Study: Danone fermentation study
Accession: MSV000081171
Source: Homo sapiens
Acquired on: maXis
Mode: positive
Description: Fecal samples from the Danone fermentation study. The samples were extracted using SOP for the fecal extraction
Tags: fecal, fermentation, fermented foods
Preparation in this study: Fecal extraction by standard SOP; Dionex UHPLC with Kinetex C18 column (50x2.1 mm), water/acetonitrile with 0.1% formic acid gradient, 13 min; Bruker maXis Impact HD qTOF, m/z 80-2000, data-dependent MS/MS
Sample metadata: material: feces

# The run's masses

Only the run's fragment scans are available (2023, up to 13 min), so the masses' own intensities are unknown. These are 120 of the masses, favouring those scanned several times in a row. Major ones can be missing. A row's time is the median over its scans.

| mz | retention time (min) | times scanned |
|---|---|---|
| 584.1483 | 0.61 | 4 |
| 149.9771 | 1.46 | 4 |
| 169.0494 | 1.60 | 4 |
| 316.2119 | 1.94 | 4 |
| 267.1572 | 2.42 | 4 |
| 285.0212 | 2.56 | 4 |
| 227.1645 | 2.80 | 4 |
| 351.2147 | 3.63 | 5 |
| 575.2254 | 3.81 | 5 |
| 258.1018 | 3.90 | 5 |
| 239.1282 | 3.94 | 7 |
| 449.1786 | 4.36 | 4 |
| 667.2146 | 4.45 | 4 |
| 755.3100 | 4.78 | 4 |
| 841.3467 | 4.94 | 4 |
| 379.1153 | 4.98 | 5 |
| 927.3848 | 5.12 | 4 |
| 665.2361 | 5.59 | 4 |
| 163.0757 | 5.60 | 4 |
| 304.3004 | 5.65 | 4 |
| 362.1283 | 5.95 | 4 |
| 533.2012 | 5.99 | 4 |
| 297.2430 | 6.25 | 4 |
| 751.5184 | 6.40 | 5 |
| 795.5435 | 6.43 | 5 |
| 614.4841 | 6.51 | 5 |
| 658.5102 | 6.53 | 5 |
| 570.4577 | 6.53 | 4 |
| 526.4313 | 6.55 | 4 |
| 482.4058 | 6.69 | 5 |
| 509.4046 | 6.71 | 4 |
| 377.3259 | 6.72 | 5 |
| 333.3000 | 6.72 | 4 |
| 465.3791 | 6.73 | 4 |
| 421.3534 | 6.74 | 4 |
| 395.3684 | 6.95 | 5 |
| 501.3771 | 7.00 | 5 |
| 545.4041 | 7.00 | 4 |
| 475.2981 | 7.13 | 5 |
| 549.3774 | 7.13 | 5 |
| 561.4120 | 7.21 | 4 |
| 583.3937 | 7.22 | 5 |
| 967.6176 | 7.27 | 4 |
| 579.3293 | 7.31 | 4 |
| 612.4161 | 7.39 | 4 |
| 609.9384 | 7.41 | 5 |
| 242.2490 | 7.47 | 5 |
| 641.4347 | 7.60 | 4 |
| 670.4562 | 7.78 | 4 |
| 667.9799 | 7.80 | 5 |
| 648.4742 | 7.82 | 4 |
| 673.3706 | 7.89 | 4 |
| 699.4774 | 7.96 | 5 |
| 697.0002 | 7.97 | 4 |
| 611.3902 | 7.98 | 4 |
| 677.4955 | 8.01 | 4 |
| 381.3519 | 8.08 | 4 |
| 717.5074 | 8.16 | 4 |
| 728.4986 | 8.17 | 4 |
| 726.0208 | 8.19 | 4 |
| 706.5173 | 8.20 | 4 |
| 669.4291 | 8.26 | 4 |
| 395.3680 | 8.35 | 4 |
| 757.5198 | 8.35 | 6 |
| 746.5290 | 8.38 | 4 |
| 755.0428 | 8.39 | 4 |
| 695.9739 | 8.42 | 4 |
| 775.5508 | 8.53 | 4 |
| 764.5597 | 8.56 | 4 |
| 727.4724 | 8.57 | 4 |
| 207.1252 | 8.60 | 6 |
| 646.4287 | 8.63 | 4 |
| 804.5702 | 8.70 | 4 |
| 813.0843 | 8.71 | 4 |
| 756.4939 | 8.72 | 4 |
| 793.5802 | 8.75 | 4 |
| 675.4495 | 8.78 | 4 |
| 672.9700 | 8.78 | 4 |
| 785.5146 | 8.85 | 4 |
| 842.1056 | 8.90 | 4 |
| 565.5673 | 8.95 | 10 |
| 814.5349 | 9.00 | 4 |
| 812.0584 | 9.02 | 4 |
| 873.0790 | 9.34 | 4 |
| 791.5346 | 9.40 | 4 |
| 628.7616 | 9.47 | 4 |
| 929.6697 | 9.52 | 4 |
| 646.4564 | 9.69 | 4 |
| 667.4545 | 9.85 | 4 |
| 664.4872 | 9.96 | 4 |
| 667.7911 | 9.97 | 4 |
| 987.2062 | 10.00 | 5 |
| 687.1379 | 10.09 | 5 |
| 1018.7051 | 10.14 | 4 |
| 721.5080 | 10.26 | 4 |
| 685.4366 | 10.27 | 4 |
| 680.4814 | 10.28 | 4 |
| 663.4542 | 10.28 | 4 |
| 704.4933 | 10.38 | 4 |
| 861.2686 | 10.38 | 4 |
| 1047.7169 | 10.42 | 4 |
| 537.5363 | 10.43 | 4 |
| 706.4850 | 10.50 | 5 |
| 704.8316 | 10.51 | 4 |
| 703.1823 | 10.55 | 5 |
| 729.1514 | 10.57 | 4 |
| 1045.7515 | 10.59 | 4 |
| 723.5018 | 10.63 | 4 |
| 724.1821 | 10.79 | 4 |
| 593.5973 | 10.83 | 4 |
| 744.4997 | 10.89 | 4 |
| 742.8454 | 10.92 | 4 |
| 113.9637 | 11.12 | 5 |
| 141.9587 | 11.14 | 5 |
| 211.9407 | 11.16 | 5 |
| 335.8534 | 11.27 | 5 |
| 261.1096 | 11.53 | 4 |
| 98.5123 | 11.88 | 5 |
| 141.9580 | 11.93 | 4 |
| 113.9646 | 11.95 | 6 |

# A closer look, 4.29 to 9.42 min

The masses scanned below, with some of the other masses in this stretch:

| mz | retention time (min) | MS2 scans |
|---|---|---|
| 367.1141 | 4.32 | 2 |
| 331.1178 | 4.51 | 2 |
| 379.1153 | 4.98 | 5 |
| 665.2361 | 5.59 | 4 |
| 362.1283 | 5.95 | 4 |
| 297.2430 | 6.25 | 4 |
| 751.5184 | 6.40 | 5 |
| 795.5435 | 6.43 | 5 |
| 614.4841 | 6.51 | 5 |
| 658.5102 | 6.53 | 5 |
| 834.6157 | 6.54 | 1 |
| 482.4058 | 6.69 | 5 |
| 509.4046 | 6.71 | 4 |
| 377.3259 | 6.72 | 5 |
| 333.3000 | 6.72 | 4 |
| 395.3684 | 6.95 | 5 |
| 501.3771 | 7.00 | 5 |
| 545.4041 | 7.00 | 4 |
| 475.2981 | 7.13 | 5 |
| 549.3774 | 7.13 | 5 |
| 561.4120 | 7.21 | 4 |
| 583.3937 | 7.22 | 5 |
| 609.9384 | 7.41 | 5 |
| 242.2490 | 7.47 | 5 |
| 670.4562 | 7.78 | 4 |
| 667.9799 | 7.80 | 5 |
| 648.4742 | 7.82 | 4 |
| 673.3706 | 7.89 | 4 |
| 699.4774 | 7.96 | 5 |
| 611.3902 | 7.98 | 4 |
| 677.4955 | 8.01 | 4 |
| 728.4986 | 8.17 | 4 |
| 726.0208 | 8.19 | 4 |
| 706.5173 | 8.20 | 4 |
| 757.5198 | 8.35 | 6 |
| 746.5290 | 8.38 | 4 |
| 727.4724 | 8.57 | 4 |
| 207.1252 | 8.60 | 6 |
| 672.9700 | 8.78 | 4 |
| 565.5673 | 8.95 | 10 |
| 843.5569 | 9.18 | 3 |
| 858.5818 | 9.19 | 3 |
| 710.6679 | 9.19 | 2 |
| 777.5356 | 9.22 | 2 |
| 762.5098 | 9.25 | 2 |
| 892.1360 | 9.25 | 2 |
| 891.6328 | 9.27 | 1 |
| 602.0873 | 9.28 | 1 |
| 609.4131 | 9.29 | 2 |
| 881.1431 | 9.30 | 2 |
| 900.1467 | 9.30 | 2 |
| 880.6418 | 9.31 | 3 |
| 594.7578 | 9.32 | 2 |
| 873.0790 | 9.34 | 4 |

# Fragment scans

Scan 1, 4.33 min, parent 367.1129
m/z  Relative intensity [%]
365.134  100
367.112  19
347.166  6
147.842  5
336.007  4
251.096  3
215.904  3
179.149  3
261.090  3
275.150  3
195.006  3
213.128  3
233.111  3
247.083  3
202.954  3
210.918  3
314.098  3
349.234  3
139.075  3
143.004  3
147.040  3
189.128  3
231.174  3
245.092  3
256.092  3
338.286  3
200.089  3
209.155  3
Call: Tentative composition C19H20NaO6+. This scan alone may not settle the call. Some main peaks are unassigned, so the spectrum may be mixed.

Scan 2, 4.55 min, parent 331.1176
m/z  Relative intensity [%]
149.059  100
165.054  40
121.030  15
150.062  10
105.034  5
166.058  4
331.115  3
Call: Likely formula C18H18O6 ([M+H]+, ion C18H19O6+). This scan alone may not settle the call. (p = 0.91).
Possible structures for C18H18O6 [M+H]+ (probability):
O=C(OCCOCCOC(=O)c1ccc(O)cc1)c1ccccc1 (in silico), p=14%
O=C(OCCOCCOC(=O)c1ccccc1O)c1ccccc1 (in silico), p=3%
not listed, p=83%
Peak formulas, by exact mass:
m/z 105.034 C7H5O+
m/z 149.059 C9H9O2+
m/z 165.054 C9H9O3+
m/z 331.115 C18H19O6+ (precursor)

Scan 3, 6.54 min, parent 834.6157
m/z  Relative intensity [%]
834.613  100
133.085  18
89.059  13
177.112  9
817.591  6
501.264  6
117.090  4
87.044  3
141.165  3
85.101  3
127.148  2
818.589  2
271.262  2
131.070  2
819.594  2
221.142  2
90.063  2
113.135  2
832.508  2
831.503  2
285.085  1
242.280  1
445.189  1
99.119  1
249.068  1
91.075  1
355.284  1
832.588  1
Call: Tentative composition C41H88NO15+. (p = 0.68).
Possible structures for C41H84O15 [M+NH4]+ (probability):
CCCCCCCCCCCCCOCCOCCOCCOCCOCCOCCOCCOCCOCCOCCOCCOCCOCCOCCO, p=31%
CC(C)CCCCCCCCCCOCCOCCOCCOCCOCCOCCOCCOCCOCCOCCOCCOCCOCCOCCO, p=5%
not listed, p=64%
Peak formulas, by exact mass:
m/z 85.101 C6H13+
m/z 87.044 C4H7O2+
m/z 89.059 C4H9O2+
m/z 91.075 C4H11O2+
m/z 117.090 C6H13O2+
m/z 127.148 C9H19+
m/z 131.070 C6H11O3+
m/z 133.085 C6H13O3+
m/z 177.112 C8H17O4+
m/z 271.262 C17H35O2+
m/z 355.284 C21H39O4+
m/z 445.189 C17H33O13+
m/z 817.591 C41H85O15+ (NH3 lost)
m/z 834.613 C41H88NO15+ (precursor)

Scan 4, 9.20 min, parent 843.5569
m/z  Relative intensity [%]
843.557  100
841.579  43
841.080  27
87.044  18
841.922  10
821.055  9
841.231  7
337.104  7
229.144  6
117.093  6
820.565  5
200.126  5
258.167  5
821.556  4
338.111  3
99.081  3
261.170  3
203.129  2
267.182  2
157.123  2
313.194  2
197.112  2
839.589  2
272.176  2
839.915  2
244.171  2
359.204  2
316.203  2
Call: Fragments with one fitting formula: 157.123 C9H17O2+, 99.081 C6H11O+, 87.044 C4H7O2+. No formula scored well. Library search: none.

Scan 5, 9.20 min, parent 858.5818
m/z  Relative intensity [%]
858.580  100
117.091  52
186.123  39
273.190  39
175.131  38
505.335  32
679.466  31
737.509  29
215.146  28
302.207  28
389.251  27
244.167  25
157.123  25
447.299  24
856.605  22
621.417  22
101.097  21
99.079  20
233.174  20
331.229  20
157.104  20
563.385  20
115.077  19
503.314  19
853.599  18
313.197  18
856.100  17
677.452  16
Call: Fragments with one fitting formula: 157.123 C9H17O2+, 117.091 C6H13O2+, 101.097 C6H13O+. No formula scored well. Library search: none.

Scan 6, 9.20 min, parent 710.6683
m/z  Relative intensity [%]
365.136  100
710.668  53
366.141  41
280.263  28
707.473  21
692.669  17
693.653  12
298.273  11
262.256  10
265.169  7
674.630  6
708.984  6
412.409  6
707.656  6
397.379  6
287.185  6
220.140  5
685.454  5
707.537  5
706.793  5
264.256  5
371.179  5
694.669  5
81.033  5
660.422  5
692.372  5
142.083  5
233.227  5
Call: Ion formula C44H88NO5+; adduct and structure open. This scan alone may not settle the call.

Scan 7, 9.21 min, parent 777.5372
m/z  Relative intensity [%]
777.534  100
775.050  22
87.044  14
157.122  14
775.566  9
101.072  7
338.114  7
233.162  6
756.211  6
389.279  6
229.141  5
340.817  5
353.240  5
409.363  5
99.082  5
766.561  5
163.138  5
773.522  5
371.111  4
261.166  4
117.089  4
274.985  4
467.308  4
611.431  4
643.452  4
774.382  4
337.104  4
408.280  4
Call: Fragments with one fitting formula: 157.122 C9H17O2+, 87.044 C4H7O2+. No formula scored well. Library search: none.

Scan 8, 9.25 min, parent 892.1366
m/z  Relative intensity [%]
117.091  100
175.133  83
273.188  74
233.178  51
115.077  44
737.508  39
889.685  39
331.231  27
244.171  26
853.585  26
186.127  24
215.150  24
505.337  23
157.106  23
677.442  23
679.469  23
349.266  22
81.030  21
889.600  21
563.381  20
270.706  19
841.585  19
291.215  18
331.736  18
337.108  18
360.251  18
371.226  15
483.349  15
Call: Fragments with one fitting formula: 117.091 C6H13O2+. No formula scored well. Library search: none.

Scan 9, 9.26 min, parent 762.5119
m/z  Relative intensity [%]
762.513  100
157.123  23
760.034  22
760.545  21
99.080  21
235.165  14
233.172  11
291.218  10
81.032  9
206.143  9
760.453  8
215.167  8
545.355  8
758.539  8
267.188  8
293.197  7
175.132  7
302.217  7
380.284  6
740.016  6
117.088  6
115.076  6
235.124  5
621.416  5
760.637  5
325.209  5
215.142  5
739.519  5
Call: Fragments with one fitting formula: 157.123 C9H17O2+, 115.076 C6H11O2+. No formula scored well. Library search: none.

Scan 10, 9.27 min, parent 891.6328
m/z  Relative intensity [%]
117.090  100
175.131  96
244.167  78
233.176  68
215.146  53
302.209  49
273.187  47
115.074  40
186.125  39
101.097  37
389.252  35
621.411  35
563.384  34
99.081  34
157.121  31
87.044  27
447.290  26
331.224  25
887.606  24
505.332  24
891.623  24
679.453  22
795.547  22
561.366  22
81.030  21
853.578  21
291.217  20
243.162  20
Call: Fragments with one fitting formula: 101.097 C6H13O+, 87.044 C4H7O2+. No formula scored well. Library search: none.

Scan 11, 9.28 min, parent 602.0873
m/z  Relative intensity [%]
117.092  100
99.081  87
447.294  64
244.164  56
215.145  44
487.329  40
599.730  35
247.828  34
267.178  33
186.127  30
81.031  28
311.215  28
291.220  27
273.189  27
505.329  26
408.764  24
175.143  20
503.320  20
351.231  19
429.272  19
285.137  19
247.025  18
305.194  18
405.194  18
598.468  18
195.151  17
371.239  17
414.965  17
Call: Fragments with one fitting formula: 117.092 C6H13O2+, 99.081 C6H11O+. No formula scored well. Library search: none.

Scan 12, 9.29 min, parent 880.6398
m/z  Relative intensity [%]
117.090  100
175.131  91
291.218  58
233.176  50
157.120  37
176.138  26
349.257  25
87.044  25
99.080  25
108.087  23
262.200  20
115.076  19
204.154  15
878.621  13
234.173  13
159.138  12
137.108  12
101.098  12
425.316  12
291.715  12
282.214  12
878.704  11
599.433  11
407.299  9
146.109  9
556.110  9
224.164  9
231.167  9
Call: Fragments with one fitting formula: 159.138 C9H19O2+, 137.108 C8H13N2+, 115.076 C6H11O2+, 87.044 C4H7O2+. No formula scored well. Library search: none.

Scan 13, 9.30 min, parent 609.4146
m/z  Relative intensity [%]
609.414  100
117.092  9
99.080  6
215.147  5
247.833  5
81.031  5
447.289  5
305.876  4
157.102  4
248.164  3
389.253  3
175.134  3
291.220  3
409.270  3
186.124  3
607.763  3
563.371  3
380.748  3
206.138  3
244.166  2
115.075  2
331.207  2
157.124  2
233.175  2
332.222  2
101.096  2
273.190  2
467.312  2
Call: Mass differences fit C2H6O to 563.371. Fragments with one fitting formula: 117.092 C6H13O2+. No formula scored well. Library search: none.

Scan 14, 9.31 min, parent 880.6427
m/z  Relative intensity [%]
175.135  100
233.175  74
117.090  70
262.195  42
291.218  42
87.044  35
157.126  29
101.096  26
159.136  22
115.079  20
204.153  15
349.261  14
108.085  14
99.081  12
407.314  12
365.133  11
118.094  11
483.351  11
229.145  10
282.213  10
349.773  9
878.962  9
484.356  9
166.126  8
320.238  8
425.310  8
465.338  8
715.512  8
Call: Fragments with one fitting formula: 99.081 C6H11O+, 87.044 C4H7O2+. No formula scored well. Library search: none.

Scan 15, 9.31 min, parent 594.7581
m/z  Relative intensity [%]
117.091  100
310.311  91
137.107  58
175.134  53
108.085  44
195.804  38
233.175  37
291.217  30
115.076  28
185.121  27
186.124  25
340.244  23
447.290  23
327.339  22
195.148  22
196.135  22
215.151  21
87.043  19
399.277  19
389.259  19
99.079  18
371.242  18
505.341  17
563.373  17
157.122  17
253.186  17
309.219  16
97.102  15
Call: Fragments with one fitting formula: 157.122 C9H17O2+, 137.107 C8H13N2+, 117.091 C6H13O2+, 115.076 C6H11O2+, 87.043 C4H7O2+. No formula scored well. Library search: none.

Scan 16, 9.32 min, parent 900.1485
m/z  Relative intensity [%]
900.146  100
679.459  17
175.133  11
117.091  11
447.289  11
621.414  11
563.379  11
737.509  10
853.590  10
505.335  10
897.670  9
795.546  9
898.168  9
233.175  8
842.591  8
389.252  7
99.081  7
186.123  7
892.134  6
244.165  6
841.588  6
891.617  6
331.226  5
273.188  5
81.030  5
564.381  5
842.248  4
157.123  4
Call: Fragments with one fitting formula: 157.123 C9H17O2+, 99.081 C6H11O+. No formula scored well. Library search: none.

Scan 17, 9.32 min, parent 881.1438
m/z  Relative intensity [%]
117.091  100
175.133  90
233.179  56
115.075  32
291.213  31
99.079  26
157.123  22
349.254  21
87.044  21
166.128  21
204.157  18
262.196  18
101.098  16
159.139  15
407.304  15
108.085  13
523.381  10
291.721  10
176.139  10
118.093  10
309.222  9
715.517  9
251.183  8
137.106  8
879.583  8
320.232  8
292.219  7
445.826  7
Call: Fragments with one fitting formula: 159.139 C9H19O2+, 137.106 C8H13N2+, 117.091 C6H13O2+, 87.044 C4H7O2+. No formula scored well. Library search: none.

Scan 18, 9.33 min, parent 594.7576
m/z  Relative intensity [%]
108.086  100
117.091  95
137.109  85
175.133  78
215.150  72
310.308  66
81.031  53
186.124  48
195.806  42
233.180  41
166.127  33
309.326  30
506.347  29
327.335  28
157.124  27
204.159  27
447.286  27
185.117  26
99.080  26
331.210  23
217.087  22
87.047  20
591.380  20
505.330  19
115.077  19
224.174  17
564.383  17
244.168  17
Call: Fragments with one fitting formula: 117.091 C6H13O2+, 99.080 C6H11O+. No formula scored well. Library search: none.

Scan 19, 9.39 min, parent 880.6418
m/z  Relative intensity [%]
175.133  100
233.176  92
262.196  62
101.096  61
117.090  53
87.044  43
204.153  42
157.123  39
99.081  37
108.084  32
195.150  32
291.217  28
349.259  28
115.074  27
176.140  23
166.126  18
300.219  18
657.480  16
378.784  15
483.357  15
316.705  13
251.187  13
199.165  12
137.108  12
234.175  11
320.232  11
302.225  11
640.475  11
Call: Fragments with one fitting formula: 99.081 C6H11O+, 87.044 C4H7O2+. No formula scored well. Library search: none.

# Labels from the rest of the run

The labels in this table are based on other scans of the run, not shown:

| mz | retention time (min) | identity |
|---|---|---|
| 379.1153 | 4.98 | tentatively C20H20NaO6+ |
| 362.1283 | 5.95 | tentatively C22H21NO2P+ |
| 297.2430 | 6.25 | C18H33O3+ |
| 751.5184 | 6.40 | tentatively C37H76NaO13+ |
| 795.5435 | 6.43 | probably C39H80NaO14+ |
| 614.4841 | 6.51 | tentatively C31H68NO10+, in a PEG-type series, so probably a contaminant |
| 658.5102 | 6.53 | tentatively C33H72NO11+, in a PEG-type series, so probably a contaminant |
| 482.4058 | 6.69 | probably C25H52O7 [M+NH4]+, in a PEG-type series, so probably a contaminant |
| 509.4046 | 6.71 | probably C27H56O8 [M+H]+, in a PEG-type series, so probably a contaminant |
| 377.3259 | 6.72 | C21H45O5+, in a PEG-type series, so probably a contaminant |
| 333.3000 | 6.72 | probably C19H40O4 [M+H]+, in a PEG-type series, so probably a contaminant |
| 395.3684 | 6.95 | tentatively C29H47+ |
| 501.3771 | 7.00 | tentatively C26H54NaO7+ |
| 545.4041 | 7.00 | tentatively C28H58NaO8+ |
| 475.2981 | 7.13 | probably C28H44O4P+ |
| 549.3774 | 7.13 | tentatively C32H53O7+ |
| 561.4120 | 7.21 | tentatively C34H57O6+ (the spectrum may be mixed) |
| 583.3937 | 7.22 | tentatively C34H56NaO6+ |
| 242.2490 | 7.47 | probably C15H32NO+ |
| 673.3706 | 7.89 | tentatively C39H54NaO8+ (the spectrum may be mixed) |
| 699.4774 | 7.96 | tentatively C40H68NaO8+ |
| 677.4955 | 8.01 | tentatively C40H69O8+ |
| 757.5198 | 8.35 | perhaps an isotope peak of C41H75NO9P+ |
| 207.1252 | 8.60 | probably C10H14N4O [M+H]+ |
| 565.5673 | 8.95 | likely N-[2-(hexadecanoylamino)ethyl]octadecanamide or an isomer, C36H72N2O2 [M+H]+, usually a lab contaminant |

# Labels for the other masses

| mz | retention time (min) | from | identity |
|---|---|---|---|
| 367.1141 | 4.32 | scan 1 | tentatively C19H20NaO6+ (the spectrum may be mixed) |
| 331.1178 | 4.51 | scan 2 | probably C18H18O6 [M+H]+ |
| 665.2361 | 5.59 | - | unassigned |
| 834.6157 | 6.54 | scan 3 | tentatively C41H88NO15+, in a PEG-type series, so probably a contaminant |
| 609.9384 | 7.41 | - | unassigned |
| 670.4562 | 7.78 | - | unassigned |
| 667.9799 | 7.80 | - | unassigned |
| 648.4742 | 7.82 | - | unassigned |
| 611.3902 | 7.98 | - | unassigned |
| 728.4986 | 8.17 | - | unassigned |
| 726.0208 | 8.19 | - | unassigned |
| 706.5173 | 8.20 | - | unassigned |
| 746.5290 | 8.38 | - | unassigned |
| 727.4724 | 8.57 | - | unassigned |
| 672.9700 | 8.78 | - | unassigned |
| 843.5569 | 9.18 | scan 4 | unassigned |
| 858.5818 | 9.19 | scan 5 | unassigned |
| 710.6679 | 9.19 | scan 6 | probably C44H88NO5+ |
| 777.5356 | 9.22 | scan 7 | unassigned |
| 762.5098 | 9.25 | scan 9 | unassigned |
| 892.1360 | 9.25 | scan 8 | unassigned |
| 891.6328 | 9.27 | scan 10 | unassigned |
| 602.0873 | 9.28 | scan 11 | unassigned |
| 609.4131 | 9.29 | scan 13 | unassigned |
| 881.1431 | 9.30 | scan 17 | unassigned |
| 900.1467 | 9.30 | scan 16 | unassigned |
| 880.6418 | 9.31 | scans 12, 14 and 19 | unassigned |
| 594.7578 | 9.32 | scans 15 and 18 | unassigned |
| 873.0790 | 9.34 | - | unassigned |